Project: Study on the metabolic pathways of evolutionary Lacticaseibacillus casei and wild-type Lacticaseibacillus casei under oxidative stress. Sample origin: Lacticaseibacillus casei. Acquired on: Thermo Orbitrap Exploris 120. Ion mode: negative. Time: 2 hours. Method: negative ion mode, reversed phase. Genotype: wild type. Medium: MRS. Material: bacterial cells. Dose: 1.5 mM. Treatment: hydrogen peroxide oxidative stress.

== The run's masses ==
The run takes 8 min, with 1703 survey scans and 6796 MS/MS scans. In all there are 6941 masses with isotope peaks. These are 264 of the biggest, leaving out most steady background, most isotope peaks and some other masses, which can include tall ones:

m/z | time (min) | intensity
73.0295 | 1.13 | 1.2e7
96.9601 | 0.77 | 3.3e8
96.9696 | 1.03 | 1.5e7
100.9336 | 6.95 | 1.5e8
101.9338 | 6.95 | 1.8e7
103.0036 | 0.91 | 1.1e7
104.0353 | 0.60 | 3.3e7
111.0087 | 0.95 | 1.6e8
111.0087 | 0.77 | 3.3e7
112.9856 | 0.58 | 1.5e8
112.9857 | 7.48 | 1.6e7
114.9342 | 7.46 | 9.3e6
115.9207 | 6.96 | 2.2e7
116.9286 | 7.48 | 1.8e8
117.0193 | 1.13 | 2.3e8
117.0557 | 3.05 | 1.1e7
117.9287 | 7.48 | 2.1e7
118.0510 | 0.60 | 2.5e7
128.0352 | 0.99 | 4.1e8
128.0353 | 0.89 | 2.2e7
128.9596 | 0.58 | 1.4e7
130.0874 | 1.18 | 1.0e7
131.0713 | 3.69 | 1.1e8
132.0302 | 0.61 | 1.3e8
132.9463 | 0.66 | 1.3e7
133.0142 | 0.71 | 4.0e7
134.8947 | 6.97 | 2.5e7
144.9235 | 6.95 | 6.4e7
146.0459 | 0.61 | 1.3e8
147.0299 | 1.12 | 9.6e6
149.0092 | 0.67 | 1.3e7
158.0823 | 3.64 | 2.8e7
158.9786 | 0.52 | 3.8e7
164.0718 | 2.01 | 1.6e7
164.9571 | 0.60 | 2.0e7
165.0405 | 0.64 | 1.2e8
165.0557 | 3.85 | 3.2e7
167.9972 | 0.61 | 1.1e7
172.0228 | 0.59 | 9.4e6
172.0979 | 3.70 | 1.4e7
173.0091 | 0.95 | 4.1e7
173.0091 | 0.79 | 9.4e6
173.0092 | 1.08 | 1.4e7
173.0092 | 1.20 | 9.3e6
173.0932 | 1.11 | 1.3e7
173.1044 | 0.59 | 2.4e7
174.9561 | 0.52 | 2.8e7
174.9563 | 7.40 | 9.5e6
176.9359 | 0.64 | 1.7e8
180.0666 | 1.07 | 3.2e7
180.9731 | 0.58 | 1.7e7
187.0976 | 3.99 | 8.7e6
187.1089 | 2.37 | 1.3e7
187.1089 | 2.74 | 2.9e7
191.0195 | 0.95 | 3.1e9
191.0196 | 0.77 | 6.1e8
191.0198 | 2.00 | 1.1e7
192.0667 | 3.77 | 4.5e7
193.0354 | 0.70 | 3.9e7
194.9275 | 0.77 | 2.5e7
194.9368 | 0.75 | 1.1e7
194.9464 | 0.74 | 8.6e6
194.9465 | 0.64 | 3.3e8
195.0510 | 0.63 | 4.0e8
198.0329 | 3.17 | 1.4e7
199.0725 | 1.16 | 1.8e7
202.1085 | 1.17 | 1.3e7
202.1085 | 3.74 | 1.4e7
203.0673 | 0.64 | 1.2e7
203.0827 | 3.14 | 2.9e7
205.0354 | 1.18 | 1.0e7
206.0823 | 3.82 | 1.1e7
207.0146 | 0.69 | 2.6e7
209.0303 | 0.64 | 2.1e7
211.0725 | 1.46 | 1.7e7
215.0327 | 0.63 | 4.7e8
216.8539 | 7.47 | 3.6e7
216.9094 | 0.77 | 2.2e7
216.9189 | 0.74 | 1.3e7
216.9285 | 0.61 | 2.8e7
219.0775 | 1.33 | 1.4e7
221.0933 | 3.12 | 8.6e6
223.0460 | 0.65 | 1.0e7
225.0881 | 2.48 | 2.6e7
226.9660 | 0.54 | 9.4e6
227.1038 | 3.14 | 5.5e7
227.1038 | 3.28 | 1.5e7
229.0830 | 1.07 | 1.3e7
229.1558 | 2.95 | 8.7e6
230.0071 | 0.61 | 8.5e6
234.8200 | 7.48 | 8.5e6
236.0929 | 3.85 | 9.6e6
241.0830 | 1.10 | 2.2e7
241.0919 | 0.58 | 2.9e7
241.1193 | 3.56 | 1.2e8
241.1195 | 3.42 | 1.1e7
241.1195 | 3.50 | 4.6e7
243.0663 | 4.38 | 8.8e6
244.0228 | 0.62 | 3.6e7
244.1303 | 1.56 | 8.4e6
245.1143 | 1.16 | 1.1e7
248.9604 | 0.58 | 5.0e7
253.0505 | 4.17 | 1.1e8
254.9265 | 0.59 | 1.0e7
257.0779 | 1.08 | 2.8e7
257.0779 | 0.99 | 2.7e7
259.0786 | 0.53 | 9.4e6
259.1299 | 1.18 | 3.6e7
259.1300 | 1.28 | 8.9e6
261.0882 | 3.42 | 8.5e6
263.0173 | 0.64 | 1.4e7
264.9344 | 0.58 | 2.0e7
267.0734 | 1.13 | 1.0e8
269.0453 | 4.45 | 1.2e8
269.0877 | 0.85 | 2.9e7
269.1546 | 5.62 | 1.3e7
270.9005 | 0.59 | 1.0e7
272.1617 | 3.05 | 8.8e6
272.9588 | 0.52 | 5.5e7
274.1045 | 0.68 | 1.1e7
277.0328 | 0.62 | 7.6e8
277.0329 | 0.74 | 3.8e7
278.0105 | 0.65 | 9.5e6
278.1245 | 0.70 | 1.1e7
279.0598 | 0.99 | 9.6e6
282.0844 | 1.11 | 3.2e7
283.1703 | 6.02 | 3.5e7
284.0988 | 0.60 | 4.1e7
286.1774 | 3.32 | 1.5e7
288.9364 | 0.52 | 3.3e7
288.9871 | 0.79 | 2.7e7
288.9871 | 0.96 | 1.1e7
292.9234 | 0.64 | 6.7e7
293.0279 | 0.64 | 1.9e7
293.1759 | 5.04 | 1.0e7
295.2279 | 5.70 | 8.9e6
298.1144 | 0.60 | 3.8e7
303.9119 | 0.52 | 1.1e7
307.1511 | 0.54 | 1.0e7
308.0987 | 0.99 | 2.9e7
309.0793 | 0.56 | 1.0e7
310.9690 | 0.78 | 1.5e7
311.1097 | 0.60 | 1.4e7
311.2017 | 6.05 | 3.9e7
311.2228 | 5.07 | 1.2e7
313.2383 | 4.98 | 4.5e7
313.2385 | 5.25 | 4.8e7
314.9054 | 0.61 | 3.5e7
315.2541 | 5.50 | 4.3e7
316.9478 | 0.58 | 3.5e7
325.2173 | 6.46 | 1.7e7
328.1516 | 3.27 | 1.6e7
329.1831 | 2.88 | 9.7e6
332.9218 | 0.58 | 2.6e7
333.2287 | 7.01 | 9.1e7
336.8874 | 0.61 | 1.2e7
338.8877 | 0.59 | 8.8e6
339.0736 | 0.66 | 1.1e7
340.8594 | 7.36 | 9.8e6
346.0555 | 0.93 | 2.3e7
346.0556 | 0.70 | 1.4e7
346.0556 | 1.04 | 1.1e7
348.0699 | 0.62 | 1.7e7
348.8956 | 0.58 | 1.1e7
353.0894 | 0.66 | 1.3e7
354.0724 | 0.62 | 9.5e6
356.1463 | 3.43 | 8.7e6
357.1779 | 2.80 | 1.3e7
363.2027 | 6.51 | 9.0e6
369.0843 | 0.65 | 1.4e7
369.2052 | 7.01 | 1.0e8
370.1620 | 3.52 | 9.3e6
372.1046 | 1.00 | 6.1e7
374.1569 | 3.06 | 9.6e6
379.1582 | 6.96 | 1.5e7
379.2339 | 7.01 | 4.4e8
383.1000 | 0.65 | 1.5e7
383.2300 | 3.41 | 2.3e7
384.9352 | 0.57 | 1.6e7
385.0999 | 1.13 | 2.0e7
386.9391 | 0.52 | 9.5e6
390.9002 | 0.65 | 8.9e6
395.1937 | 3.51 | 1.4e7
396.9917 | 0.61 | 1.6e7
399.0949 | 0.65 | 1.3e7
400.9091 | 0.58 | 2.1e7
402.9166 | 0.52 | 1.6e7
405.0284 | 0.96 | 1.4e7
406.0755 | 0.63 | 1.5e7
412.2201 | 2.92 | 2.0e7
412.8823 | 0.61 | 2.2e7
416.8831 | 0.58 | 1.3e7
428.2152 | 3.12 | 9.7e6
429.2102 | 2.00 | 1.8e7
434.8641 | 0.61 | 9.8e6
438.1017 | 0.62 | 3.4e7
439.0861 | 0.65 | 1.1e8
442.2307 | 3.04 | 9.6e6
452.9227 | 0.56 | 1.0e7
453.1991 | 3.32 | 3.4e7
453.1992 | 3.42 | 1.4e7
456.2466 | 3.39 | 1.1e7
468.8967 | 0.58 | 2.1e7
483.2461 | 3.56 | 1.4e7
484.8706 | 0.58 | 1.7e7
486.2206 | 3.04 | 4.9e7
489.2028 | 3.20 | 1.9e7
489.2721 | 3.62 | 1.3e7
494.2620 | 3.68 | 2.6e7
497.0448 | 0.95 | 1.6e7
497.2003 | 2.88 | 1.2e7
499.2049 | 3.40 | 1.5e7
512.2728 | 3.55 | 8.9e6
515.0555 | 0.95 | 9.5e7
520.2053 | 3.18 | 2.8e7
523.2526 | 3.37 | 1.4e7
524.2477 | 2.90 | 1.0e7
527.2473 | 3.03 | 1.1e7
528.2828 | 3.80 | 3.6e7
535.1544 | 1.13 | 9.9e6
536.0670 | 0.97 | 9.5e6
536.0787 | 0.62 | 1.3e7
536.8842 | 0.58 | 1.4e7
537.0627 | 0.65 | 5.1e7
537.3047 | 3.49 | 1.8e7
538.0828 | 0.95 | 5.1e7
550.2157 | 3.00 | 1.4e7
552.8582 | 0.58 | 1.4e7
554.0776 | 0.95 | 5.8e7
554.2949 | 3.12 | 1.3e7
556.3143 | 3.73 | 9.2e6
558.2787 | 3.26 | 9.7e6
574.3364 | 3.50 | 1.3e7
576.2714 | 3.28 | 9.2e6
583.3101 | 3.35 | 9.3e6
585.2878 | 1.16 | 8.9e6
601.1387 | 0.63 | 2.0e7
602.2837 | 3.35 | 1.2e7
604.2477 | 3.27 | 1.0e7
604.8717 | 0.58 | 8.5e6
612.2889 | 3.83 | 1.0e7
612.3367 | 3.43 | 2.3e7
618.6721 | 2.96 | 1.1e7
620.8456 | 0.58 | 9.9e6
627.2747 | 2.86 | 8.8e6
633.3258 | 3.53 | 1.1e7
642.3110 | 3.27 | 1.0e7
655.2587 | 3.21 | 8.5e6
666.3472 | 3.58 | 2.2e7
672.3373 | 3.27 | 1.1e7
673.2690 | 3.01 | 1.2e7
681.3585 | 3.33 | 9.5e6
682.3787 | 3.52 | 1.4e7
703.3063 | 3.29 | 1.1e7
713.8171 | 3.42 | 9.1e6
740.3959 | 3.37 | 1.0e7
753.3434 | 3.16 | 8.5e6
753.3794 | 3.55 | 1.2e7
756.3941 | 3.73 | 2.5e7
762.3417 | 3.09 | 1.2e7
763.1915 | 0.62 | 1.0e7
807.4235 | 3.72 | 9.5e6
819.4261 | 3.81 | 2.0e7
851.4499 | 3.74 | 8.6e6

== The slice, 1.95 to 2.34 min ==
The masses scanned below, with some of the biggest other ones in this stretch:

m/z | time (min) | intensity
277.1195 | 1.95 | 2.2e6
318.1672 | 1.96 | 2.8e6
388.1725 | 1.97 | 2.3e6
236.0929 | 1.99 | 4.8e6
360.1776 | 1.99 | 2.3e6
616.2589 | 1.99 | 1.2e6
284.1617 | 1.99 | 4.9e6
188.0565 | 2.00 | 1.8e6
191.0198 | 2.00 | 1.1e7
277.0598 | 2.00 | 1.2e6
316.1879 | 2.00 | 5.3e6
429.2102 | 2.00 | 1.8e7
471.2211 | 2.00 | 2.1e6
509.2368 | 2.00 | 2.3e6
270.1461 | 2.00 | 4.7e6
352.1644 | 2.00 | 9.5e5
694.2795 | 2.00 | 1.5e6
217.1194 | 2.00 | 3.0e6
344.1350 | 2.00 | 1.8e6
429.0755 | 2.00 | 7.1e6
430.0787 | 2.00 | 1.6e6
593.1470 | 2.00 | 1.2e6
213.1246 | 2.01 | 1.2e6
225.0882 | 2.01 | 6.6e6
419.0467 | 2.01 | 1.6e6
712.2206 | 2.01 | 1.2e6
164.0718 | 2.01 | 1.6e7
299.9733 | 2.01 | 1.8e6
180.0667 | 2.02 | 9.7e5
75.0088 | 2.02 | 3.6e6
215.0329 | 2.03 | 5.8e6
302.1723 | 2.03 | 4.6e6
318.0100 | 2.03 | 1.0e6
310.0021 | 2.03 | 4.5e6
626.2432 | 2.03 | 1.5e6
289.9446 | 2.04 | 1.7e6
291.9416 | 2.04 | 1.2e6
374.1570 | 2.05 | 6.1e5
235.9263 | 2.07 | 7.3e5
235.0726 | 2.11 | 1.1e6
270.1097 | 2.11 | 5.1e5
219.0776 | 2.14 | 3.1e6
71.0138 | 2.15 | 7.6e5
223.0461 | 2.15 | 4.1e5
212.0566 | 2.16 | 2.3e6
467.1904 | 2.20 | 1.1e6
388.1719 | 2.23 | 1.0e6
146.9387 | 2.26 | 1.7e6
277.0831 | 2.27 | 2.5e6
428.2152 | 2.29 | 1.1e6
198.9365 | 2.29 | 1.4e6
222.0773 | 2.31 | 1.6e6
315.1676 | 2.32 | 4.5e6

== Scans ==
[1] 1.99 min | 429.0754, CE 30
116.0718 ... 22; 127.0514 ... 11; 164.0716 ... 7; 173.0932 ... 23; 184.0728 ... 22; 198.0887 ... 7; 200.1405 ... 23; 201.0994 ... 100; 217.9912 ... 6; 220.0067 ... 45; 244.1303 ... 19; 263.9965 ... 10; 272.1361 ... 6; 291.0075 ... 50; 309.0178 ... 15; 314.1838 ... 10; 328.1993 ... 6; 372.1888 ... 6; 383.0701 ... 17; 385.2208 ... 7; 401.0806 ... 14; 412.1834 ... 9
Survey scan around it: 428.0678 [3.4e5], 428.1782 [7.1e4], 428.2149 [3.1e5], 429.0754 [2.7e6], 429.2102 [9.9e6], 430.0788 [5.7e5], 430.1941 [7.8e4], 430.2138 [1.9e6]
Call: Fragments with one fitting formula: 173.0932 C7H13N2O3-, 127.0514 C5H7N2O2-, 116.0718 C5H10NO2-. Tentative formulas, best first: C12H21N4O9S2- 0.29; C11H17N4O14- 0.15. The spectrum may be mixed.

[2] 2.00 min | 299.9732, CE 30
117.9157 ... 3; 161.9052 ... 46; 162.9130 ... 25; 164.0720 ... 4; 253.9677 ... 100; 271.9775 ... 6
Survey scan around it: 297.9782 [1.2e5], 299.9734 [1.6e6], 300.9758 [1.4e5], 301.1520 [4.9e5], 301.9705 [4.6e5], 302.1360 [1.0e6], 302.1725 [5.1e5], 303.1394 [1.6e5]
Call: Reads as inorganic or metal-containing ion. (p = 0.80)

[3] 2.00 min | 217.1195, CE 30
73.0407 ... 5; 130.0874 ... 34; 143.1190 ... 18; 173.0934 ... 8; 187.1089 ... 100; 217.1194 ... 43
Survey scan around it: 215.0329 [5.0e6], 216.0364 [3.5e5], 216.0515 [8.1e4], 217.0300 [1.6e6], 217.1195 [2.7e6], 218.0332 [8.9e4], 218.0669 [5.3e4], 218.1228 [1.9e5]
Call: [M-H]- of C9H18N2O4; probably Serylleucine, CC(C)CC(NC(=O)C(N)CO)C(=O)O or a near isomer. (p = 0.71). Likely class: Carboxylic acids and derivatives.
Peak assignments: 73.0407 C2H5N2O-; 130.0874 C6H12NO2- (C3H5NO2 lost); 143.1190 C7H15N2O- (C2H2O3 lost); 173.0934 C7H13N2O3- (C2H4O lost); 187.1089 C8H15N2O3- (CH2O lost); 217.1194 precursor
Candidates for C9H18N2O4 [M-H]-, with the chance of each: Serylleucine, CC(C)CC(NC(=O)C(N)CO)C(=O)O 0.39; Ser-Ile, CCC(C)C(NC(=O)C(N)CO)C(=O)O 0.12; something else 0.49

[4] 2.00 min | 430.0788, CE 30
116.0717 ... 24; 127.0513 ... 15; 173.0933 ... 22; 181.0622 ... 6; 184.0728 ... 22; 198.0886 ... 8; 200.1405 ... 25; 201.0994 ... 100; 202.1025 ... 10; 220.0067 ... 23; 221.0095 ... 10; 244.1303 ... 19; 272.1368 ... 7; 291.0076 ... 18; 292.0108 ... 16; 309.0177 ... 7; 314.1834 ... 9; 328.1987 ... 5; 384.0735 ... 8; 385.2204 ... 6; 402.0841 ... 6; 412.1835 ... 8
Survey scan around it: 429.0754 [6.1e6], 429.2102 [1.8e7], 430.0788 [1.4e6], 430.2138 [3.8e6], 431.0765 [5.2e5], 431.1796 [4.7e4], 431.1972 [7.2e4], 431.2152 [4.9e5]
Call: Fragments with one fitting formula: 173.0933 C7H13N2O3-, 127.0513 C5H7N2O2-, 116.0717 C5H10NO2-. The spectrum may be mixed.

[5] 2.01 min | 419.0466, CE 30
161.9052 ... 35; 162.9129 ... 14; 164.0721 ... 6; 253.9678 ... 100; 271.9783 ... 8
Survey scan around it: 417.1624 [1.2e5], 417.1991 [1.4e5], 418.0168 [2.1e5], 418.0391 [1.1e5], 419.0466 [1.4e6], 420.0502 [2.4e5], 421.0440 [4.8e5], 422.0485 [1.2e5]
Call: Reads as inorganic or metal-containing ion. (p = 0.80)

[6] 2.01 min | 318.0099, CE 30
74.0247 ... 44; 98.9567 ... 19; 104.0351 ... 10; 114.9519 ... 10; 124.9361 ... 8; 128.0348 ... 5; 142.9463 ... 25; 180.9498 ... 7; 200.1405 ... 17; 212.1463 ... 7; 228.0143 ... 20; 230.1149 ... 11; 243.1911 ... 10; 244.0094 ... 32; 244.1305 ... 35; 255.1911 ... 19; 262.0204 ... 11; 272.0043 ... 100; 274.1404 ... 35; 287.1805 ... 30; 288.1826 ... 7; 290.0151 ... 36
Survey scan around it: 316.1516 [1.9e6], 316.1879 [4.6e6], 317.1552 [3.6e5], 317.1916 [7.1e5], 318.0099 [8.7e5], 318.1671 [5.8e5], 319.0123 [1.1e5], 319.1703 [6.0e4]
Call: Mass differences fit CO to 290.0151, CH2O2 to 272.0043, C2H2O3 to 244.0094. Tentative formulas, best first: C10H8NO11- 0.92. Assuming C10H8NO11-: assigned product ions: 290.0151 C9H8NO10-, 272.0043 C9H6NO9-, 262.0204 C8H8NO9-, 244.0094 C8H6NO8-, 228.0143 C8H6NO7-, 74.0247 C2H4NO2-.

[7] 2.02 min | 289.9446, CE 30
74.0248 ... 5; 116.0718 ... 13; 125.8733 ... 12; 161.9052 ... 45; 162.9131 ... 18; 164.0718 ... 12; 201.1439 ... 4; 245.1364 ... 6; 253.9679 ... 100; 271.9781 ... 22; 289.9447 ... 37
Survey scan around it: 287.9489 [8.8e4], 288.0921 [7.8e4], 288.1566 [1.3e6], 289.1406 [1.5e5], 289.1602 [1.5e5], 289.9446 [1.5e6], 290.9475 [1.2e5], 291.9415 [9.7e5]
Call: Reads as inorganic or metal-containing ion. (p = 0.80)

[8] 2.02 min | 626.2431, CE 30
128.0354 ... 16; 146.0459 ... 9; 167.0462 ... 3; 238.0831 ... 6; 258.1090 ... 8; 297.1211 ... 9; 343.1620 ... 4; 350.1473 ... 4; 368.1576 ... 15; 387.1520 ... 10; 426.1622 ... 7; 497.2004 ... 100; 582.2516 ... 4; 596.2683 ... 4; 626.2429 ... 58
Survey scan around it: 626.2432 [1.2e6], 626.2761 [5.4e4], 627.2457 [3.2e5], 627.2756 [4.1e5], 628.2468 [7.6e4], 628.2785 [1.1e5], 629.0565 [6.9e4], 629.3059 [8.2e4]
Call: Ion C25H36N7O12-, likely [M-H]- of C25H37N7O12; structure open. (p = 0.74).
Peak assignments: 128.0354 C5H6NO3-; 146.0459 C5H8NO4-; 238.0831 C10H12N3O4-; 258.1090 C10H16N3O5-; 297.1211 C12H17N4O5-; 350.1473 C15H20N5O5-; 368.1576 C15H22N5O6-; 387.1520 C15H23N4O8-; 497.2004 C20H29N6O9-; 582.2516 C24H36N7O10- (CO2 lost); 626.2429 precursor

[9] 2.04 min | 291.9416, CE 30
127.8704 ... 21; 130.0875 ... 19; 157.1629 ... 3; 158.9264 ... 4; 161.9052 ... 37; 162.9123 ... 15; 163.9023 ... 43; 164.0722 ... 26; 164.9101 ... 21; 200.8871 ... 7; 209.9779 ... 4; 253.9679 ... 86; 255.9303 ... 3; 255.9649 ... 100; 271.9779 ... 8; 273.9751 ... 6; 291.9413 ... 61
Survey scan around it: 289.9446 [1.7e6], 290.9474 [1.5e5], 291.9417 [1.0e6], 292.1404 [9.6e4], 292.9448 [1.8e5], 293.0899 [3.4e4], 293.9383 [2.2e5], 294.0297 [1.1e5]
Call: Reads as inorganic or metal-containing ion. (p = 0.80)

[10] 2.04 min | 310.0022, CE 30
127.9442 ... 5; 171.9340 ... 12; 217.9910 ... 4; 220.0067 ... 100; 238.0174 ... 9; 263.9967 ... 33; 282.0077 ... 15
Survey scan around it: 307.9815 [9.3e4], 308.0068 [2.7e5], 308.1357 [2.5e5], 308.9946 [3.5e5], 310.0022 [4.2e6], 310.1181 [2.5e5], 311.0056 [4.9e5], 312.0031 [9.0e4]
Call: Mass differences fit CO to 282.0077, CH2O2 to 263.9967.

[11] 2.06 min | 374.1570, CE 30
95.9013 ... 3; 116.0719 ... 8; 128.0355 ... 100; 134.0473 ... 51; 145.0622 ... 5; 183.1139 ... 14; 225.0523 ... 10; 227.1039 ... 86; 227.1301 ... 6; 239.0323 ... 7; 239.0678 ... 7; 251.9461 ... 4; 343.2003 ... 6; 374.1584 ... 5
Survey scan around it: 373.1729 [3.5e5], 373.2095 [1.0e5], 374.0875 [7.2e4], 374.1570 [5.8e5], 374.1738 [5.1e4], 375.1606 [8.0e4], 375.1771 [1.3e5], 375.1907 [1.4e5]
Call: Best ion formula, uncertain: C15H24N3O8-. (p = 0.68).
Peak assignments: 116.0719 C5H10NO2-; 128.0355 C5H6NO3-; 145.0622 C5H9N2O3-; 183.1139 C9H15N2O2-; 225.0523 C9H9N2O5-; 227.1039 C10H15N2O4-; 239.0678 C10H11N2O5-; 374.1584 precursor
Candidates for C15H25N3O8 [M-H]-, with the chance of each: Glu-Glu-Val, CC(C)C(NC(=O)C(CCC(=O)O)NC(=O)C(N)CCC(=O)O)C(=O)O 0.43; something else 0.57

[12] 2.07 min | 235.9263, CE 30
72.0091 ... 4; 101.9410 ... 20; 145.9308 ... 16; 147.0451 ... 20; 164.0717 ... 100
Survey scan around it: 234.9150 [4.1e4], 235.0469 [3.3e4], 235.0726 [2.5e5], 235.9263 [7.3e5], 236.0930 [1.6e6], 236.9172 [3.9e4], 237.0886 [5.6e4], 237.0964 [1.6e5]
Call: Reads as inorganic or metal-containing ion. (p = 0.80) The spectrum may be mixed.

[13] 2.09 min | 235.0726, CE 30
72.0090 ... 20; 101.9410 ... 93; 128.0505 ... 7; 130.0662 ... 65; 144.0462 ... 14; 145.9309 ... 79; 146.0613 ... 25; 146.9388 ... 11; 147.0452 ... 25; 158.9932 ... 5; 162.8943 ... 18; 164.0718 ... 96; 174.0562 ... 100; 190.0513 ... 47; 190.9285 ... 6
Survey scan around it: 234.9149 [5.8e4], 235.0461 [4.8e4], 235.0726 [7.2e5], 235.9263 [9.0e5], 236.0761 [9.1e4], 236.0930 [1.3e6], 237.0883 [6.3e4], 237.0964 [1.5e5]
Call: [M-H]- of C11H12N2O4; best candidate, uncertain: Formylkynurenine, NC(CC(=O)c1ccccc1NC=O)C(=O)O. (p = 0.63). Likely class: Carboxylic acids and derivatives.
Peak assignments: 72.0090 C2H2NO2-; 128.0505 C9H6N-; 130.0662 C9H8N-; 144.0462 C9H6NO- (C2H5NO3 lost); 146.0613 C9H8NO- (C2H3NO3 lost); 147.0452 C9H7O2- (C2H4N2O2 lost); 164.0718 C9H10NO2- (C2HNO2 lost); 174.0562 C10H8NO2- (CH3NO2 lost); 190.0513 C10H8NO3- (CH3NO lost)
Candidates for C11H12N2O4 [M-H]-, with the chance of each: Formylkynurenine, NC(CC(=O)c1ccccc1NC=O)C(=O)O 0.63; NC(=O)C(=O)NC(Cc1ccccc1)C(=O)O (in silico) 0.04; O=C(O)C(Cc1ccccc1)N1C=C(O)ON1 0.03; O=C(C=NO)NC(Cc1ccccc1)C(=O)O (in silico) 0.03; something else 0.27

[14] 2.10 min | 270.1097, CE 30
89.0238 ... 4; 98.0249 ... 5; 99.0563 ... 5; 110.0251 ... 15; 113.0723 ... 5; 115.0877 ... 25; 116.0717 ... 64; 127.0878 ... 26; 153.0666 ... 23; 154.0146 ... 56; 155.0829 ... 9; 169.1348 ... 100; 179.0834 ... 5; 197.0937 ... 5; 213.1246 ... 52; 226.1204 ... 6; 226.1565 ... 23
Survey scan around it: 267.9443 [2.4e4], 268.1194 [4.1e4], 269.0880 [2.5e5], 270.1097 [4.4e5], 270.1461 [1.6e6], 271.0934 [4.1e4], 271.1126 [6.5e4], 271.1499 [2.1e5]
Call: Best ion formula, uncertain: C11H16N3O5-. (p = 0.51) The spectrum may be mixed.
Peak assignments: 98.0249 C4H4NO2-; 99.0563 C4H7N2O-; 110.0251 C5H4NO2-; 113.0723 C5H9N2O-; 115.0877 C5H11N2O-; 116.0717 C5H10NO2-; 127.0878 C6H11N2O-; 153.0666 C7H9N2O2-; 154.0146 C6H4NO4-; 155.0829 C7H11N2O2-; 179.0834 C9H11N2O2- (C2H5NO3 lost); 197.0937 C9H13N2O3- (C2H3NO2 lost); 226.1204 C10H16N3O3- (CO2 lost)

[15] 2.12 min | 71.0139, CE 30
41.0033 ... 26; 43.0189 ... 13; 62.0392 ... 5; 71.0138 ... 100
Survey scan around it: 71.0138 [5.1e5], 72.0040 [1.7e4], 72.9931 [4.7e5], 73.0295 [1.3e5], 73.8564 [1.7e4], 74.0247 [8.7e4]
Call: The ion is C3H3O2-. (p = 1.00).
Peak assignments: 41.0033 C2HO- (CH2O lost); 43.0189 C2H3O- (CO lost); 71.0138 precursor
Candidates for C3H4O2 [M-H]-, with the chance of each: Acrylic acid, C=CC(=O)O 0.17; something else 0.83

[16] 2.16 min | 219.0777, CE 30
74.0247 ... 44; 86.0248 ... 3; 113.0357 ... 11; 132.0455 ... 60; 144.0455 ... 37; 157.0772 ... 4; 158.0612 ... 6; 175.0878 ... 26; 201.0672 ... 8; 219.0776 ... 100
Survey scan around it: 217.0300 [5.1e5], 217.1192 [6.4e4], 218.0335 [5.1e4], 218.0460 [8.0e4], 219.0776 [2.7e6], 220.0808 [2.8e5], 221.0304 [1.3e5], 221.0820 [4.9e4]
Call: The ion is C11H11N2O3-. (p = 1.00). Likely class: Indoles and derivatives.
Peak assignments: 74.0247 C2H4NO2-; 86.0248 C3H4NO2-; 113.0357 C4H5N2O2-; 132.0455 C8H6NO- (C3H5NO2 lost); 144.0455 C9H6NO- (C2H5NO2 lost); 157.0772 C10H9N2- (CH2O3 lost); 158.0612 C10H8NO- (CH3NO2 lost); 175.0878 C10H11N2O- (CO2 lost); 201.0672 C11H9N2O2- (H2O lost); 219.0776 precursor

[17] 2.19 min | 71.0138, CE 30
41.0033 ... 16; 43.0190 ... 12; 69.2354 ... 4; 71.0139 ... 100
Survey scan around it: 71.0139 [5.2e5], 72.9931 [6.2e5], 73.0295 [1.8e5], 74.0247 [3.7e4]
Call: Ion C3H3O2-, likely [M-H]- of C3H4O2; structure open. (p = 0.95).
Peak assignments: 41.0033 C2HO- (CH2O lost); 43.0190 C2H3O- (CO lost); 71.0139 precursor
Candidates for C3H4O2 [M-H]-, with the chance of each: Acrylic acid, C=CC(=O)O 0.36; something else 0.64

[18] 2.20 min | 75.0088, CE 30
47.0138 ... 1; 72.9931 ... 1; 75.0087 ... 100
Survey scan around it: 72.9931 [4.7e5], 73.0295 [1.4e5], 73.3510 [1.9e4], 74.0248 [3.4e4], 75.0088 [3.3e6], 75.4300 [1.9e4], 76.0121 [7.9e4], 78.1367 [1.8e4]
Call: The ion is C2H3O3-. May be an in-source fragment.

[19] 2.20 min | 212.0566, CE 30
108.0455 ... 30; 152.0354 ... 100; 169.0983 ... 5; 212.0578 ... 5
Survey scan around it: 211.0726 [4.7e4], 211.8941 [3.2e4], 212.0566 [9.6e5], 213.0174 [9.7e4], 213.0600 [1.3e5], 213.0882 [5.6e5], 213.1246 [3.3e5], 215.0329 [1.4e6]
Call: The ion is C9H10NO5-. (p = 0.99).
Peak assignments: 108.0455 C6H6NO-; 152.0354 C7H6NO3- (C2H4O2 lost); 212.0578 precursor

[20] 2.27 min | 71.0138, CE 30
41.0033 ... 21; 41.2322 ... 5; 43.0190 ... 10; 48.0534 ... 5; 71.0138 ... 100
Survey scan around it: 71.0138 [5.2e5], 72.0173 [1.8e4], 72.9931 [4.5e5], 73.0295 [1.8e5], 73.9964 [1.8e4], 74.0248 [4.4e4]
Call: The ion is C3H3O2-. (p = 1.00).
Peak assignments: 41.0033 C2HO- (CH2O lost); 43.0190 C2H3O- (CO lost); 71.0138 precursor

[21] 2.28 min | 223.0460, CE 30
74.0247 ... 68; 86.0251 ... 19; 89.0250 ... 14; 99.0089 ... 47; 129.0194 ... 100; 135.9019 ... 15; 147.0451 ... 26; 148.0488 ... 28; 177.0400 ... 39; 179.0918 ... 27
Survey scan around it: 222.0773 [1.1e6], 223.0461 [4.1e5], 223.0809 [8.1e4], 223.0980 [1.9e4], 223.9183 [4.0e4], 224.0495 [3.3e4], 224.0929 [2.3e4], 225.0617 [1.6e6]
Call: The ion is C7H11O8-. (p = 0.99).
Peak assignments: 89.0250 C3H5O3-; 99.0089 C4H3O3-; 129.0194 C5H5O4- (C2H6O4 lost); 177.0400 C6H9O6- (CH2O2 lost)

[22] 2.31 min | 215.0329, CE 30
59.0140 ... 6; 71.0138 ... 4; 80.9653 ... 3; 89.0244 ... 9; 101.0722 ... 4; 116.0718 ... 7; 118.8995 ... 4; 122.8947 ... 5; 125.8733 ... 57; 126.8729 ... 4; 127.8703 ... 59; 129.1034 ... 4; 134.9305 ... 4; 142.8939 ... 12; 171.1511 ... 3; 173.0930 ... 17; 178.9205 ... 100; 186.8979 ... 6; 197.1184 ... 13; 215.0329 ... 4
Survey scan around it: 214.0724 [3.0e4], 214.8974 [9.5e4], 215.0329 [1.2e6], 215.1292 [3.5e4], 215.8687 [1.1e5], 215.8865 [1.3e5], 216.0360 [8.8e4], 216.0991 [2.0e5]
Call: Reads as inorganic or metal-containing ion. (p = 0.80)

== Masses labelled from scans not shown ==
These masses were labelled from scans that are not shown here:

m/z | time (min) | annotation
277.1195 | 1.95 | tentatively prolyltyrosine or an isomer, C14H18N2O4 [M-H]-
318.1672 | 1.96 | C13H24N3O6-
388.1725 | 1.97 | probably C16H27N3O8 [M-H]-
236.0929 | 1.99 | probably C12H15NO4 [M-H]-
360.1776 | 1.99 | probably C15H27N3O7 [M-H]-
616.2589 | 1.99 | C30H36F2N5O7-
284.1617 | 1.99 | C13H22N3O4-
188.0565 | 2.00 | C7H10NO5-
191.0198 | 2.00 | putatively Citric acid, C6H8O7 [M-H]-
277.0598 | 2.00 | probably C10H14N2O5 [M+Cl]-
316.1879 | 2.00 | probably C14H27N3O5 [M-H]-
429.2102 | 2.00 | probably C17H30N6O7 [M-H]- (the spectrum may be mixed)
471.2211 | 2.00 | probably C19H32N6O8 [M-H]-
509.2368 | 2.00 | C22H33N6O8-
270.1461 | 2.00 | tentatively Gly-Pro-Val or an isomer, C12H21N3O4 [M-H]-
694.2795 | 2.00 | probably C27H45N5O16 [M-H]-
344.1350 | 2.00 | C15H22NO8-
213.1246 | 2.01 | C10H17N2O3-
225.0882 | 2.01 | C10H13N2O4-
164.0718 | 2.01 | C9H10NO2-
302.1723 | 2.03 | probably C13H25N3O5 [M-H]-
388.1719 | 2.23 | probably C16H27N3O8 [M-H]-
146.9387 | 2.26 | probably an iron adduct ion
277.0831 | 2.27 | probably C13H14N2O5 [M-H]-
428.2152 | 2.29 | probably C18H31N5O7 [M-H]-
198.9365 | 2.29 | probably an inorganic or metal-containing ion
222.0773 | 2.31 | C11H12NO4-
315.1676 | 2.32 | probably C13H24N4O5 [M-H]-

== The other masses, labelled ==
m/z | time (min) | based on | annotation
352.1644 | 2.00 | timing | probably [M+Cl]- of the molecule that gives 316.1879 (C14H27N3O5)
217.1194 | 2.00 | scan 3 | likely Serylleucine or an isomer, C9H18N2O4 [M-H]-
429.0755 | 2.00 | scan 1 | no label
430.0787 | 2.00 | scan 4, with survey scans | probably an isotope peak of 429.0755
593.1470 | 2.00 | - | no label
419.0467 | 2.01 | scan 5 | probably an inorganic or metal-containing ion
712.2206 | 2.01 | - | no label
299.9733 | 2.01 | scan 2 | probably an inorganic or metal-containing ion
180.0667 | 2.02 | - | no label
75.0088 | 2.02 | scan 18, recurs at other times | probably C2H3O3- (perhaps background, or a peak's tail)
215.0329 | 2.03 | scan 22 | probably an inorganic or metal-containing ion
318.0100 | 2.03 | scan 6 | no label
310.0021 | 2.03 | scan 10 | no label
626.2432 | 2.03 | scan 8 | probably C25H37N7O12 [M-H]-
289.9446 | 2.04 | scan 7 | probably an inorganic or metal-containing ion
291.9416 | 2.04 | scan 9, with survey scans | probably an isotope peak of 289.9446
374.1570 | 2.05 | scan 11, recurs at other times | tentatively C15H24N3O8- (perhaps background, or a peak's tail)
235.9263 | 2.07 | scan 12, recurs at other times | probably an inorganic or metal-containing ion (perhaps background, or a peak's tail)
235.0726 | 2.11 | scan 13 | tentatively Formylkynurenine, C11H12N2O4 [M-H]-
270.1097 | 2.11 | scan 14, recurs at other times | tentatively C11H16N3O5- (the spectrum may be mixed) (perhaps background, or a peak's tail)
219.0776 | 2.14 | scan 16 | C11H11N2O3-
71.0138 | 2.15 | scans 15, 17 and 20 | probably C3H4O2 [M-H]-
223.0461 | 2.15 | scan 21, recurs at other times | C7H11O8- (perhaps background, or a peak's tail)
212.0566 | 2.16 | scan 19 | C9H10NO5-
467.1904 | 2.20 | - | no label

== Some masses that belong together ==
- At 2.00 min, 2 masses probably come from one molecule, C14H27N3O5: 316.1879 [M-H]- and 352.1644 [M+Cl]-.